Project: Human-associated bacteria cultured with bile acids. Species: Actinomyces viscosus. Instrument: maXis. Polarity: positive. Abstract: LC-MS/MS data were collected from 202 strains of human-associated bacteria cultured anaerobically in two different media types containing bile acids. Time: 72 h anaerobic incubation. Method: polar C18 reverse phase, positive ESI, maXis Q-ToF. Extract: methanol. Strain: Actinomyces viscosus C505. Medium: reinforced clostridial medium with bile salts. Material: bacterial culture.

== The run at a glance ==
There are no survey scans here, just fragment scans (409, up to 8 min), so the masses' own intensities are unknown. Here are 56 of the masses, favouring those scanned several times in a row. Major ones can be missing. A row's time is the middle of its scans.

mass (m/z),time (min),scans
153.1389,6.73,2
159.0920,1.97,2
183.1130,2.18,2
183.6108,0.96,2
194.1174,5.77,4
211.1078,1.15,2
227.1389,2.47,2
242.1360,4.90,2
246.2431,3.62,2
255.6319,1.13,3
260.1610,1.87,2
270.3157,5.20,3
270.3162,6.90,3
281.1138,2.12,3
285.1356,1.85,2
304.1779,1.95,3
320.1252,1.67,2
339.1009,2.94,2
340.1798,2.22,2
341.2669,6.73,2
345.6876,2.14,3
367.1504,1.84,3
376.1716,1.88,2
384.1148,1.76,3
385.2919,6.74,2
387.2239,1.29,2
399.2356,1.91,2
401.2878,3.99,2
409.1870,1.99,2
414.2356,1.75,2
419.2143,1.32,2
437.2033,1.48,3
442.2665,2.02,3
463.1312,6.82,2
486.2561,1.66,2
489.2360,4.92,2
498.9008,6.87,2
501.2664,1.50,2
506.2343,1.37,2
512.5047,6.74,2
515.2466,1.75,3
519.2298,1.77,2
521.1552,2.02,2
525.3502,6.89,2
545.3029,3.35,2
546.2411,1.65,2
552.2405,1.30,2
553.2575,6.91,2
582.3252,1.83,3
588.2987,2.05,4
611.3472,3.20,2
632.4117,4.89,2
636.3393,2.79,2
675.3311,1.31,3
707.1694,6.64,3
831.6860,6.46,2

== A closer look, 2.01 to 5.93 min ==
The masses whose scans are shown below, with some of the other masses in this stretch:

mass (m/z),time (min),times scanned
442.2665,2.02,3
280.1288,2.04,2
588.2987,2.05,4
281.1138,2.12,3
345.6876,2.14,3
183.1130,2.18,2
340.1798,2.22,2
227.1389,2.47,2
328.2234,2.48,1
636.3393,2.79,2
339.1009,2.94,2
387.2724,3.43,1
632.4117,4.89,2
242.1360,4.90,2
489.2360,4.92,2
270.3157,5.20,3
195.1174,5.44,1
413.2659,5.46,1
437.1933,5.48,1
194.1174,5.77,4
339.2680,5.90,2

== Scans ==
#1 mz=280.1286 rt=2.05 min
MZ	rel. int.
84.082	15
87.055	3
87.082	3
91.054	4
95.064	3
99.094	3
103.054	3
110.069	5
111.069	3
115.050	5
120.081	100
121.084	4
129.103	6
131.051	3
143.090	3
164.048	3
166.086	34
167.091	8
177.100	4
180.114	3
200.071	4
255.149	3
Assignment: C13H18N3O4+; most likely C13H17N3O4 as [M+H]+. No structure assigned. Estimated probability 0.76. Likely class: Carboxylic acids and derivatives.
Possible structures for C13H17N3O4 [M+H]+ (probability): Gly-Gly-Phe, NCC(=O)NCC(=O)NC(Cc1ccccc1)C(=O)O (17%); NNC(=O)CCC(=O)NC(Cc1ccccc1)C(=O)O (in silico) (4%); asparaginyl-phenylalanine, NC(=O)CC(N)C(=O)NC(Cc1ccccc1)C(=O)O (3%); NC(=O)NCCC(=O)NC(Cc1ccccc1)C(=O)O (in silico) (3%); something else (73%)
Peaks: m/z 91.054 C7H7+; m/z 115.050 C4H7N2O2+; m/z 120.081 C8H10N+; m/z 129.103 C6H13N2O+; m/z 166.086 C9H12NO2+

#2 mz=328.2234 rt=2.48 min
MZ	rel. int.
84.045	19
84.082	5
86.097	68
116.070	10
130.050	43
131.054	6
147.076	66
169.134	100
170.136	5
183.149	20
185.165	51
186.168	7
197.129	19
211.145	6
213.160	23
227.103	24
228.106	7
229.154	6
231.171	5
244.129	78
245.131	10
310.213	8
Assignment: C16H30N3O4+; most likely C16H29N3O4 as [M+H]+. No structure assigned. Estimated probability 0.92.
Peaks: m/z 84.045 C4H6NO+; m/z 86.097 C5H12N+; m/z 116.070 C5H10NO2+; m/z 130.050 C5H8NO3+; m/z 147.076 C5H11N2O3+; m/z 169.134 C9H17N2O+; m/z 183.149 C10H19N2O+; m/z 185.165 C10H21N2O+; m/z 197.129 C10H17N2O2+; m/z 211.145 C11H19N2O2+; m/z 213.160 C11H21N2O2+; m/z 227.103 C10H15N2O4+; m/z 229.154 C11H21N2O3+ (loss of C5H9NO); m/z 231.171 C11H23N2O3+ (loss of C5H7NO); m/z 244.129 C10H18N3O4+ (loss of C6H12); m/z 310.213 C16H28N3O3+ (loss of H2O)

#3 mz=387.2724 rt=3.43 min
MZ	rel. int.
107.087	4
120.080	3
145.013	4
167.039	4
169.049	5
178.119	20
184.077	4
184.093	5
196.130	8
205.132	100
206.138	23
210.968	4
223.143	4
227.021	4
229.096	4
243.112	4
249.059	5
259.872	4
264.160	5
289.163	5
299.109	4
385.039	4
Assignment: The ion is C20H36N4NaO2+. Estimated probability 0.98.
Peaks: m/z 196.130 C9H19NNaO2+; m/z 205.132 C10H18N2NaO+; m/z 289.163 C13H22N4NaO2+ (loss of C7H14)

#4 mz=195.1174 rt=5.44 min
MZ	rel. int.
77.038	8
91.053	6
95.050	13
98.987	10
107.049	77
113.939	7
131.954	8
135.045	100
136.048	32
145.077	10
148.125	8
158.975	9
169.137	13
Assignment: Small ions: 91.053 C7H7+, 77.038 C6H5+.

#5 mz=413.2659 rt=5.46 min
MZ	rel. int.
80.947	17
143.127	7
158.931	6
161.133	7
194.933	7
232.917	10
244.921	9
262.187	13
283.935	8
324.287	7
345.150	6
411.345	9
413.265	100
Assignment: Tentative composition C24H38NaO4+. This scan alone may not settle the call.

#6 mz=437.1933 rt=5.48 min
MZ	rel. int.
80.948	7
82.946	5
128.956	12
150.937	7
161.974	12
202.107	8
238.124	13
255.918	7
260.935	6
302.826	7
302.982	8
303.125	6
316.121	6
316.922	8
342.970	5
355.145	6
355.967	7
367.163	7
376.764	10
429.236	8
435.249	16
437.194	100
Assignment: Tentative composition C24H30NaO6+. This scan alone may not settle the call.

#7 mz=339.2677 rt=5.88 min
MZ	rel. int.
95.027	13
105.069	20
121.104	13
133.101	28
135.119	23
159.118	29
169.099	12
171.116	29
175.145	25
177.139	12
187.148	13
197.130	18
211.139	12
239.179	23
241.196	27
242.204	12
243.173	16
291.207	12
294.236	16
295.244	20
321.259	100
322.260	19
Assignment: The ion is C24H35O+. Estimated probability 0.95.
Peaks: m/z 105.069 C8H9+; m/z 133.101 C10H13+; m/z 159.118 C12H15+; m/z 171.116 C13H15+; m/z 187.148 C14H19+; m/z 239.179 C18H23+; m/z 241.196 C18H25+ (loss of C6H10O); m/z 242.204 C18H26+•; m/z 243.173 C17H23O+ (loss of C7H12); m/z 294.236 C22H30+•; m/z 321.259 C24H33+ (loss of H2O)

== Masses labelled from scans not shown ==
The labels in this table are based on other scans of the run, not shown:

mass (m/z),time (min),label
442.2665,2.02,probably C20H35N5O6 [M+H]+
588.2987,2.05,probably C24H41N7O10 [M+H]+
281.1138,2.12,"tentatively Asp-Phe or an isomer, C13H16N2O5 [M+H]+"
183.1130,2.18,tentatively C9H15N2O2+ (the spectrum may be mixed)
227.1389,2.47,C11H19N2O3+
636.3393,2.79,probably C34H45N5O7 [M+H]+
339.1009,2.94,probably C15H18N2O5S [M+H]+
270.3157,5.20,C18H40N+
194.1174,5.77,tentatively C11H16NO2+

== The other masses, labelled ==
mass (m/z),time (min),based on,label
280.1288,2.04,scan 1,probably C13H17N3O4 [M+H]+
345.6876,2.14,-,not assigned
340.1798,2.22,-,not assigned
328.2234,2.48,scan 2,probably C16H29N3O4 [M+H]+
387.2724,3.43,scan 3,C20H36N4NaO2+
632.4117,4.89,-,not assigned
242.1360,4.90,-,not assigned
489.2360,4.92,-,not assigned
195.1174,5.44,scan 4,not assigned
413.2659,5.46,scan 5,tentatively C24H38NaO4+
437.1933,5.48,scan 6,tentatively C24H30NaO6+
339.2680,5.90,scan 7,C24H35O+